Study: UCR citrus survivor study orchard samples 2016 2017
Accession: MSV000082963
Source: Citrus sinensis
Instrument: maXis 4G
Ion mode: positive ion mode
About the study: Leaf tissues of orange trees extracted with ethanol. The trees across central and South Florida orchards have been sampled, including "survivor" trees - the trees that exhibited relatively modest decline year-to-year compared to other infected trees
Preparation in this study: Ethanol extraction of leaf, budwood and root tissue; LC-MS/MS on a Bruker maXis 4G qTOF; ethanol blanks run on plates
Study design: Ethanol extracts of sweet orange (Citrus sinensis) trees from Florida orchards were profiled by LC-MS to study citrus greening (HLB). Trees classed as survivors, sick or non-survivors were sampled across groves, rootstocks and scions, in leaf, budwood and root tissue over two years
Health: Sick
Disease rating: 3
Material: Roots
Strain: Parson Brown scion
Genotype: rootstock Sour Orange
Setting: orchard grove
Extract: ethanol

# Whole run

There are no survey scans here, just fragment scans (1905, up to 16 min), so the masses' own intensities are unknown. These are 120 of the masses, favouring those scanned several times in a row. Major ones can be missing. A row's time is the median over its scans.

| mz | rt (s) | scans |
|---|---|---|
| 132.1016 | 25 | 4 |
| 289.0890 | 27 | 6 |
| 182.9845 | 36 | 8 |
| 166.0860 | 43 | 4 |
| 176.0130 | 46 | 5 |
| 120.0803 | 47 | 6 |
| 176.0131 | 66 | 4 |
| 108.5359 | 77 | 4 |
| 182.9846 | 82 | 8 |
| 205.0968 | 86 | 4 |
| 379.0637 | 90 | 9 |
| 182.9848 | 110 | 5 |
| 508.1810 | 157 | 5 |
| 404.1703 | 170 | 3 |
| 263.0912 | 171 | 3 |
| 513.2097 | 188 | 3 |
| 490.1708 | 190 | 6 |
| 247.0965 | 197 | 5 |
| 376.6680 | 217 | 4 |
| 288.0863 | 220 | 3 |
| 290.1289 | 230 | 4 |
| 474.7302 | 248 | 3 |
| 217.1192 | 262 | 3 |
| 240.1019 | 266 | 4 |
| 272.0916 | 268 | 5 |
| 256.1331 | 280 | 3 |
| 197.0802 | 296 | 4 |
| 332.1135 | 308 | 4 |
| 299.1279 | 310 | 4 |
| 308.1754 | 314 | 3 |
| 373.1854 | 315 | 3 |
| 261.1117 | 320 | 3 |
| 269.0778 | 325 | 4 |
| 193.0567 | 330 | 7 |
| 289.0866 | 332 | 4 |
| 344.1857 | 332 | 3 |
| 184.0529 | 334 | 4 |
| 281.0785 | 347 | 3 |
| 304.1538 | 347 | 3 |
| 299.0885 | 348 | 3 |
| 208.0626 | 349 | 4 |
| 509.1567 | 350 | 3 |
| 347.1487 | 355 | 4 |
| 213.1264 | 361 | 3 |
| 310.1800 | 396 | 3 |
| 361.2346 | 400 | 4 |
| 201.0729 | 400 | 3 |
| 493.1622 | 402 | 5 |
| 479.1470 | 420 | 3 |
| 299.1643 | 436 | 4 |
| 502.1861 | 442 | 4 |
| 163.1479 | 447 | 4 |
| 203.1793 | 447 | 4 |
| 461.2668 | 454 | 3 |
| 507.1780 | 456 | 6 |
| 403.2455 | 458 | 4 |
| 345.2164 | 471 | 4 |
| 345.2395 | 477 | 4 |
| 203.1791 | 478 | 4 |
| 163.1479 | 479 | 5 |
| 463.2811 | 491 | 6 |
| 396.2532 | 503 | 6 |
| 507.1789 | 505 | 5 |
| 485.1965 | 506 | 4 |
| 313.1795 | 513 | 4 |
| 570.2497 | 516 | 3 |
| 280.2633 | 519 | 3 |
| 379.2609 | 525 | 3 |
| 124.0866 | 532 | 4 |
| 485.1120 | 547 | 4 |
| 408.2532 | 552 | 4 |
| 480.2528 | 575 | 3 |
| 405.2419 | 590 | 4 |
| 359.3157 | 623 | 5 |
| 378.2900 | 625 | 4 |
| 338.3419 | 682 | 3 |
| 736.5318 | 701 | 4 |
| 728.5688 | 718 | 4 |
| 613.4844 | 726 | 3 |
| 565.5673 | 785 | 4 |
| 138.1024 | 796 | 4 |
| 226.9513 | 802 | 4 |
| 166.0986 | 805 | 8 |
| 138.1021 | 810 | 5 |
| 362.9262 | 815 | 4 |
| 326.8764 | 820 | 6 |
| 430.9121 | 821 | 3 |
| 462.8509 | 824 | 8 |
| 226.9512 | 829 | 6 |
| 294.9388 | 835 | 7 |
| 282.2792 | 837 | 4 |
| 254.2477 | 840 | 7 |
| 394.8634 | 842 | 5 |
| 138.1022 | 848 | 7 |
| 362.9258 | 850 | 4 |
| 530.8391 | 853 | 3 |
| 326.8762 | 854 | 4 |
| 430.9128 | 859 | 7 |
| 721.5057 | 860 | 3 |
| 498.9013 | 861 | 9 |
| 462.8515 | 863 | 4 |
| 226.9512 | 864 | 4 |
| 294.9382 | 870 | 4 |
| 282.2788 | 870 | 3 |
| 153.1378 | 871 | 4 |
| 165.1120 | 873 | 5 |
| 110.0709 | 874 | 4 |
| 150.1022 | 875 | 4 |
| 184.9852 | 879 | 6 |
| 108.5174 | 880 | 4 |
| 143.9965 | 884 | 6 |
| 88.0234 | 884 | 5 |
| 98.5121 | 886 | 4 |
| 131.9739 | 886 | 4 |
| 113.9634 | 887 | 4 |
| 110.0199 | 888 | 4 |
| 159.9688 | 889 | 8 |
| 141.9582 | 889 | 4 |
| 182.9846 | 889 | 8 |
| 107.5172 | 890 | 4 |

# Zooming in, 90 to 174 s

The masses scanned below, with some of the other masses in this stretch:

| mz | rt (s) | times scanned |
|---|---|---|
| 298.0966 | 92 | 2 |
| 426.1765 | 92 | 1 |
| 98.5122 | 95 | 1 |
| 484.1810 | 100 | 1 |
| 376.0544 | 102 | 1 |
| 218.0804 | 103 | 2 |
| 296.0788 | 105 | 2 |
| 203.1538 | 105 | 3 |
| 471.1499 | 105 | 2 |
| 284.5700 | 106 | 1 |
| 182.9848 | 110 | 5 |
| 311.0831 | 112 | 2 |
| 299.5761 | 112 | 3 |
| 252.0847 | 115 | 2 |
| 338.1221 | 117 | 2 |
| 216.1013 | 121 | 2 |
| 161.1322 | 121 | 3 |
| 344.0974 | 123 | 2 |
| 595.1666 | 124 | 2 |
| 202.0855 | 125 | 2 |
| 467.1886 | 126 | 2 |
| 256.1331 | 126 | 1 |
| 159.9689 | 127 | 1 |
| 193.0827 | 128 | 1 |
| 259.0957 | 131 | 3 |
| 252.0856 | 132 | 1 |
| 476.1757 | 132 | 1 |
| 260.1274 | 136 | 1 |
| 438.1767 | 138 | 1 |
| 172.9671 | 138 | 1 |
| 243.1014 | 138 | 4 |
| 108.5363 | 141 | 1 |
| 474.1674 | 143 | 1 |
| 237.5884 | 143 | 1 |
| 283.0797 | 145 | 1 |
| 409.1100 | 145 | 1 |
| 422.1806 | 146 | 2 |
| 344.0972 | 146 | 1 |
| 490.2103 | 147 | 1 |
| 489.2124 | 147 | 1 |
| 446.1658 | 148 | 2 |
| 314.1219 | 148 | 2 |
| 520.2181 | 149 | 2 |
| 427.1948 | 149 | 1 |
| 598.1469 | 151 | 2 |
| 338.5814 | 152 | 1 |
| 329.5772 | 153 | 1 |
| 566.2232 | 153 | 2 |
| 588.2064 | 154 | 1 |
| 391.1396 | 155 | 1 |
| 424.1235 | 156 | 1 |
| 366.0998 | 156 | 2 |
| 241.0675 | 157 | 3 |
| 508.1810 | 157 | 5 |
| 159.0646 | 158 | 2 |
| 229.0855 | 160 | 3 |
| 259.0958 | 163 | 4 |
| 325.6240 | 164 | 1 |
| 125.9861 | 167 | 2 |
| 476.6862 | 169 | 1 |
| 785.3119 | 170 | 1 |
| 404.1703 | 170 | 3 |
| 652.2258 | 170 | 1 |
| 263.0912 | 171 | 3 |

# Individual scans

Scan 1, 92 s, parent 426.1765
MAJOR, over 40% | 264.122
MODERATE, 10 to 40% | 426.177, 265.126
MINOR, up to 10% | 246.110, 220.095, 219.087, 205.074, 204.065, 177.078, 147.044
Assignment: Likely formula C20H27NO9 ([M+H]+, ion C20H28NO9+). (p = 0.85).
Fragment ions:
147.044 C9H7O2+
204.065 C11H10NO3+
219.087 C9H15O6+
220.095 C12H14NO3+
264.122 C14H18NO4+
426.177 C20H28NO9+ precursor

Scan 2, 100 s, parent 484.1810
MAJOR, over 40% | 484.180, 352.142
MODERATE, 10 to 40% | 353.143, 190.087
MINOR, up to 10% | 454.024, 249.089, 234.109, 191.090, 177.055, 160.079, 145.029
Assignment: Unknown.

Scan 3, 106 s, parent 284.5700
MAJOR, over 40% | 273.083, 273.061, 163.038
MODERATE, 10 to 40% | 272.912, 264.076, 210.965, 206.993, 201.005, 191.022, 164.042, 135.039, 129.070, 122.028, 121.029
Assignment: Not annotated.

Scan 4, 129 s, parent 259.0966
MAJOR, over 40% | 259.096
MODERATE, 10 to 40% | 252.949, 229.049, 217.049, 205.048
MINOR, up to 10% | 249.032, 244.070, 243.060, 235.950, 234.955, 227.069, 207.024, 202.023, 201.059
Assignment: Composition C15H15O4+; not identified further.

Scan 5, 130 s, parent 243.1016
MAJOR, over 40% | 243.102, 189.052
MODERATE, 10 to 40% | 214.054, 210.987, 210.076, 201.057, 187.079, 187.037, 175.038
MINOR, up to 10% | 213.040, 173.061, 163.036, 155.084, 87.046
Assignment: Composition C15H15O3+; not identified further. Some main peaks are unassigned, so the spectrum may be mixed.

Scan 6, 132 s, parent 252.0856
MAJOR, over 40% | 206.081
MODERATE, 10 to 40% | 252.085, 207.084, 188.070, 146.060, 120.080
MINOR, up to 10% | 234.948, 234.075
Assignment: [M+H]+ of C12H13NO5; best candidate, uncertain: n-carboxyacetyl-d-phenylalanine, O=C(O)CC(=O)NC(Cc1ccccc1)C(=O)O. (p = 0.60).
Fragment ions:
120.080 C8H10N+
146.060 C9H8NO+
188.070 C11H10NO2+ (CH2O2 + H2O lost)
206.081 C11H12NO3+ (CH2O2 lost)
234.075 C12H12NO4+ (H2O lost)
252.085 C12H14NO5+ precursor
Structure candidates for C12H13NO5 [M+H]+, most likely first:
n-carboxyacetyl-d-phenylalanine, O=C(O)CC(=O)NC(Cc1ccccc1)C(=O)O (0.60)
something else (0.40)

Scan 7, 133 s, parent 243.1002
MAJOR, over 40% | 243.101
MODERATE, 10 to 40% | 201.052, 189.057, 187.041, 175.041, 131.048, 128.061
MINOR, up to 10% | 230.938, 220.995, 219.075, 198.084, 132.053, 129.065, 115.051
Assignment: Ion formula probably C15H15O3+.

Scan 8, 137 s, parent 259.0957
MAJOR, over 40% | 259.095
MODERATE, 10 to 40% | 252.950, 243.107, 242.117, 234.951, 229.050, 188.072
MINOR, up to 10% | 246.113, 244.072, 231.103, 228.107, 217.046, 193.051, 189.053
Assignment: Ion formula probably C15H15O4+.

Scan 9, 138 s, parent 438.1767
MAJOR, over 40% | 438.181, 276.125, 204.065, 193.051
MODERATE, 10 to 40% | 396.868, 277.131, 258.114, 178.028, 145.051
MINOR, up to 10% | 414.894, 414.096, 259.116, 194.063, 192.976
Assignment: Precursor loses C6H10O5 to 276.125, C6H12O6 to 258.114. Ranked ion formulas (unconfirmed): C21H28NO9+, score 0.30.

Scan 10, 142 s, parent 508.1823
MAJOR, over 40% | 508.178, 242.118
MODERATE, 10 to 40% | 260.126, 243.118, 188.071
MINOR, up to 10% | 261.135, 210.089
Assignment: Likely formula C24H29NO11 ([M+H]+, ion C24H30NO11+). (p = 0.88). Class: Quinolines and derivatives.
Fragment ions:
188.071 C11H10NO2+
242.118 C15H16NO2+
260.126 C15H18NO3+
261.135 C12H21O6+
508.178 C24H30NO11+ precursor

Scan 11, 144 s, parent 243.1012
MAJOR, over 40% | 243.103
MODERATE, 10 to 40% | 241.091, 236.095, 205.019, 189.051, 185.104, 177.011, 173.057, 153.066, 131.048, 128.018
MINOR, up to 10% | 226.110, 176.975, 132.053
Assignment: Composition C15H15O3+; not identified further. This scan alone may not settle the call. Some main peaks are unassigned, so the spectrum may be mixed.

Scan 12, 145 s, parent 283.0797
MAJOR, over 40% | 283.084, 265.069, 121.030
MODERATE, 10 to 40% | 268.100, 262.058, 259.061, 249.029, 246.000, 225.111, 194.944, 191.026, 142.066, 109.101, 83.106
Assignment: Precursor loses H2O to 265.069.

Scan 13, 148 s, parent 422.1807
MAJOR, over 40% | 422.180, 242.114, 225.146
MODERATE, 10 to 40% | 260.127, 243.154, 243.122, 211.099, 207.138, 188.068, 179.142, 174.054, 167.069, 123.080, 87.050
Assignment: Likely formula C21H27NO8 ([M+H]+, ion C21H28NO8+). (p = 0.92). Class: Quinolines and derivatives. This scan alone may not settle the call.
Fragment ions:
123.080 C8H11O+
167.069 C9H11O3+
174.054 C10H8NO2+
179.142 C12H19O+
207.138 C13H19O2+
243.122 C12H19O5+
260.127 C15H18NO3+
422.180 C21H28NO8+ precursor

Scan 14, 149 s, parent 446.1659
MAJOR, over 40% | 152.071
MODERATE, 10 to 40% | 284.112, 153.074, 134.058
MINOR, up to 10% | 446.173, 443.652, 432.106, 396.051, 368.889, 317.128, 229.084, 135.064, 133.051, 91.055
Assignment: Likely formula C19H27NO11 ([M+H]+, ion C19H28NO11+). (p = 0.77).
Fragment ions:
91.055 C7H7+
152.071 C8H10NO2+
229.084 C14H13O3+
284.112 C13H18NO6+

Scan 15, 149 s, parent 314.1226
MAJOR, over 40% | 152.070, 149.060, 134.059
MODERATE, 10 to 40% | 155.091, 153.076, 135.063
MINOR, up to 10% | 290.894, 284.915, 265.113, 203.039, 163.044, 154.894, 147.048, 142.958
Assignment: Ion formula probably C14H20NO7+. (p = 0.68).
Fragment ions:
134.059 C8H8NO+
149.060 C9H9O2+
152.070 C8H10NO2+

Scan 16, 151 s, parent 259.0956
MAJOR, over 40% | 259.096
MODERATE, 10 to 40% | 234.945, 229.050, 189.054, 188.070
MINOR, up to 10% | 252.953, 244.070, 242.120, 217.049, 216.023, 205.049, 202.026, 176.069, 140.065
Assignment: Composition C15H15O4+; not identified further. This scan alone may not settle the call.

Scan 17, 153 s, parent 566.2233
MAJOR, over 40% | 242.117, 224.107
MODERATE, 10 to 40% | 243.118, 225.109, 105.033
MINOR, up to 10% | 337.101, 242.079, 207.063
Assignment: Likely formula C27H35NO12 ([M+H]+, ion C27H36NO12+). (p = 0.89).
Fragment ions:
105.033 C7H5O+
207.063 C11H11O4+
224.107 C15H14NO+
242.079 C14H12NO3+
242.117 C15H16NO2+

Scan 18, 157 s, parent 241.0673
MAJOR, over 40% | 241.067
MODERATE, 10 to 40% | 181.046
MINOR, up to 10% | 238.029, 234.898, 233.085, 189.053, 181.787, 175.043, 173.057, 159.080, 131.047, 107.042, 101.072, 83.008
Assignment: Likely formula C9H14O6 ([M+Na]+, ion C9H14NaO6+). This scan alone may not settle the call. (p = 0.81).
Fragment ions:
131.047 C7H8NaO+
181.046 C7H10NaO4+ (C2H4O2 lost)
241.067 C9H14NaO6+ precursor
Structure candidates for C9H14O6 [M+Na]+, most likely first:
triacetin, CC(=O)OCC(COC(C)=O)OC(C)=O (0.35)
dimethyl 3-acetyloxypentanedioate, COC(=O)CC(CC(=O)OC)OC(C)=O (0.14)
something else (0.51)

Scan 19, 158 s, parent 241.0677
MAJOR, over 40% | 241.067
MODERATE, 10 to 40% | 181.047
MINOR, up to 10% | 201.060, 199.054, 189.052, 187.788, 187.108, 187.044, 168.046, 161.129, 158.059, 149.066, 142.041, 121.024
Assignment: Ion formula probably C9H14NaO6+. This scan alone may not settle the call.

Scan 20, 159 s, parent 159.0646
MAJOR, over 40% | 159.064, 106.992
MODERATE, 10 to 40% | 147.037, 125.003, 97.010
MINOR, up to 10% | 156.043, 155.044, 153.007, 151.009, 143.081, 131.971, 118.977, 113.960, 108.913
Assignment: Ion formula probably C7H11O4+. This scan alone may not settle the call.

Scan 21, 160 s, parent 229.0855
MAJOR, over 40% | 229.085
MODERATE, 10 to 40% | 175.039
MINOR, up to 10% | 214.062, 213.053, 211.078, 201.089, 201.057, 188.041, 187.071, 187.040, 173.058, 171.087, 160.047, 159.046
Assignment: Likely formula C14H12O3 ([M+H]+, ion C14H13O3+). This scan alone may not settle the call. (p = 0.80).
Fragment ions:
175.039 C10H7O3+ (C4H6 lost)
201.089 C13H13O2+ (CO lost)
213.053 C13H9O3+ (CH4 lost)
229.085 C14H13O3+ precursor
Structure candidates for C14H12O3 [M+H]+, most likely first:
Seselin, CC1(C)C=Cc2c(ccc3ccc(=O)oc23)O1 (0.08)
angenomalin, C=C(C)C1Cc2c(ccc3ccc(=O)oc23)O1 (0.07)
something else (0.85)

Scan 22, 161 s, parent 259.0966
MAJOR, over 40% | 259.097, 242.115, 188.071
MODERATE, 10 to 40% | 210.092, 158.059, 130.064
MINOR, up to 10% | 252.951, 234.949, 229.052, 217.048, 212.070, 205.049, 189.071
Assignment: Ion formula probably C15H15O4+. Possibly formed in the source. Some main peaks are unassigned, so the spectrum may be mixed.

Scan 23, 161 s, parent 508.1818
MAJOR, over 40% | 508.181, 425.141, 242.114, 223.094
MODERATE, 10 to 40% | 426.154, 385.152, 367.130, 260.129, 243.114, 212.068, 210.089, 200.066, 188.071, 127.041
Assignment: Likely formula C24H29NO11 ([M+H]+, ion C24H30NO11+). This scan alone may not settle the call. (p = 0.86).
Fragment ions:
188.071 C11H10NO2+
223.094 C12H15O4+
260.129 C15H18NO3+
425.141 C20H25O10+ (C4H5NO lost)
426.154 C23H24NO7+
508.181 C24H30NO11+ precursor

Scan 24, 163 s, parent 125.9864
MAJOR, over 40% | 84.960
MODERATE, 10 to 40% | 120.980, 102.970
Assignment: Likely calcium adduct ion: CaC3H4NO2+. (p = 0.65)

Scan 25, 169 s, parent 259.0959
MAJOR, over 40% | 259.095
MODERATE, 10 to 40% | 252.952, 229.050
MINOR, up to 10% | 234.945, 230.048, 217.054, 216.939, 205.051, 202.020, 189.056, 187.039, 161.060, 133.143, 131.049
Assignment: Composition C15H15O4+; not identified further.

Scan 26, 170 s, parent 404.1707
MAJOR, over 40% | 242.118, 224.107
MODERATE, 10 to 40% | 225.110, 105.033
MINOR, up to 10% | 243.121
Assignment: [M+H]+ of C21H25NO7; a weak lead is O=C(NCC(OC1OC(CO)C(O)C(O)C1O)c1ccccc1)c1ccccc1 or something close to it. (p = 0.70).
Fragment ions:
105.033 C7H5O+
224.107 C15H14NO+
242.118 C15H16NO2+

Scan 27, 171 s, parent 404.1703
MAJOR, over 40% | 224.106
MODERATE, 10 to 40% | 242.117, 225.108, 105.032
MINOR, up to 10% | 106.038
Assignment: Likely formula C21H25NO7 ([M+H]+, ion C21H26NO7+). This scan alone may not settle the call. (p = 0.89).
Fragment ions:
105.032 C7H5O+
224.106 C15H14NO+
242.117 C15H16NO2+
Structure candidates for C21H25NO7 [M+H]+, most likely first:
O=C(NCC(OC1OC(CO)C(O)C(O)C1O)c1ccccc1)c1ccccc1 (0.40)
something else (0.60)

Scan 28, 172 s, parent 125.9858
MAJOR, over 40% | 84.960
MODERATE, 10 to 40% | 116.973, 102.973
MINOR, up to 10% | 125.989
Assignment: Likely calcium adduct ion: CaC3H4NO2+. (p = 0.61)

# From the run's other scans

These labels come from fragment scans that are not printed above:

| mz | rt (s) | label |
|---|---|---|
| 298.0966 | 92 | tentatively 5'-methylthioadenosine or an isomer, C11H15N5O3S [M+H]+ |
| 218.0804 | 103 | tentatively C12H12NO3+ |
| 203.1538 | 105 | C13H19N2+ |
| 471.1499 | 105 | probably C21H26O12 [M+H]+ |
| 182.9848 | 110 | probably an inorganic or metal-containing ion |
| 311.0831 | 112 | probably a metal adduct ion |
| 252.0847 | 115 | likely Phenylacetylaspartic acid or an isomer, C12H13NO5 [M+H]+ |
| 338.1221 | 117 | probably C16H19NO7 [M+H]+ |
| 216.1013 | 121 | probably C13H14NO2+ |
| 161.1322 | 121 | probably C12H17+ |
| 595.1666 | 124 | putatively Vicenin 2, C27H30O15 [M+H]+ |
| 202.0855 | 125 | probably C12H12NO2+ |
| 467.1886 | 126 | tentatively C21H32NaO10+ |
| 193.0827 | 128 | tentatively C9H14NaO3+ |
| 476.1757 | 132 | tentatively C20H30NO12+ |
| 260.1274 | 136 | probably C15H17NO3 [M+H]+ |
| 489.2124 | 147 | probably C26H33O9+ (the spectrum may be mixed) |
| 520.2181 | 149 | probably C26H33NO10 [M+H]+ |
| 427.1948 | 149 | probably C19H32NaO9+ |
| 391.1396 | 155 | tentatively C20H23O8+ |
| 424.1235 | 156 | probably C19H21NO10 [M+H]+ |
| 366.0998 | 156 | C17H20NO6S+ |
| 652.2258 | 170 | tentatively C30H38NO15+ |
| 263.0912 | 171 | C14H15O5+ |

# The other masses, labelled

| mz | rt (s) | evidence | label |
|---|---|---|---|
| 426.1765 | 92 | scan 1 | probably C20H27NO9 [M+H]+ |
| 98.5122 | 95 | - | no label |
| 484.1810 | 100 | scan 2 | no label |
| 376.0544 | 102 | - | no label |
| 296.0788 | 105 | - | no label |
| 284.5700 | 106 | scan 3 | no label |
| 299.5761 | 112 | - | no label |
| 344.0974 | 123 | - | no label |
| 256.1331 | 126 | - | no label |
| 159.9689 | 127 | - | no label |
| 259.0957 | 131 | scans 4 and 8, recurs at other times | probably C15H15O4+ (perhaps background, or a peak's tail) |
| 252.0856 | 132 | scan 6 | tentatively n-carboxyacetyl-d-phenylalanine, C12H13NO5 [M+H]+ |
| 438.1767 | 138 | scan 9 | no label |
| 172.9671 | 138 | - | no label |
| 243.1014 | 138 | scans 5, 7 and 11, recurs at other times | probably C15H15O3+ (the spectrum may be mixed) (perhaps background, or a peak's tail) |
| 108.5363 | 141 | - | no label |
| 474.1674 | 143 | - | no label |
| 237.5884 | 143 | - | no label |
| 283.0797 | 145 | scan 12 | no label |
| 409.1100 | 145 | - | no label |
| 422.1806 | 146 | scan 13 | probably C21H27NO8 [M+H]+ |
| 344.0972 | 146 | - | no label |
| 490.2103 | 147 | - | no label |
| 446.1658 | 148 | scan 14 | probably C19H27NO11 [M+H]+ |
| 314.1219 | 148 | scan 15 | tentatively C14H20NO7+ |
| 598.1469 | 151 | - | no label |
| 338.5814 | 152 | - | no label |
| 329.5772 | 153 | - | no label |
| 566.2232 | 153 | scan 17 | probably C27H35NO12 [M+H]+ |
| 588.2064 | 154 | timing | probably [M+Na]+ of the molecule that gives 566.2232 (C27H35NO12) |
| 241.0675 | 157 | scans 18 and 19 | probably C9H14O6 [M+Na]+ |
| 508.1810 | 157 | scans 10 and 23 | probably C24H29NO11 [M+H]+ |
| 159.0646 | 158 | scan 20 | tentatively C7H11O4+ |
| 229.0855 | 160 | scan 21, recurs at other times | probably C14H12O3 [M+H]+ (perhaps background, or a peak's tail) |
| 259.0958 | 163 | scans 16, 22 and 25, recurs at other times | probably C15H15O4+ (perhaps background, or a peak's tail) |
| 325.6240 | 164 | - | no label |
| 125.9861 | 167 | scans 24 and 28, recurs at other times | probably a calcium adduct ion (perhaps background, or a peak's tail) |
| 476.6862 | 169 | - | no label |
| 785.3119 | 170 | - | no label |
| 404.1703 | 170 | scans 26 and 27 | tentatively O=C(NCC(OC1OC(CO)C(O)C(O)C1O)c1ccccc1)c1ccccc1 or an isomer, C21H25NO7 [M+H]+ |

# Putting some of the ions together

- At 153 s, 2 masses probably come from one molecule, C27H35NO12: 566.2232 [M+H]+ and 588.2064 [M+Na]+.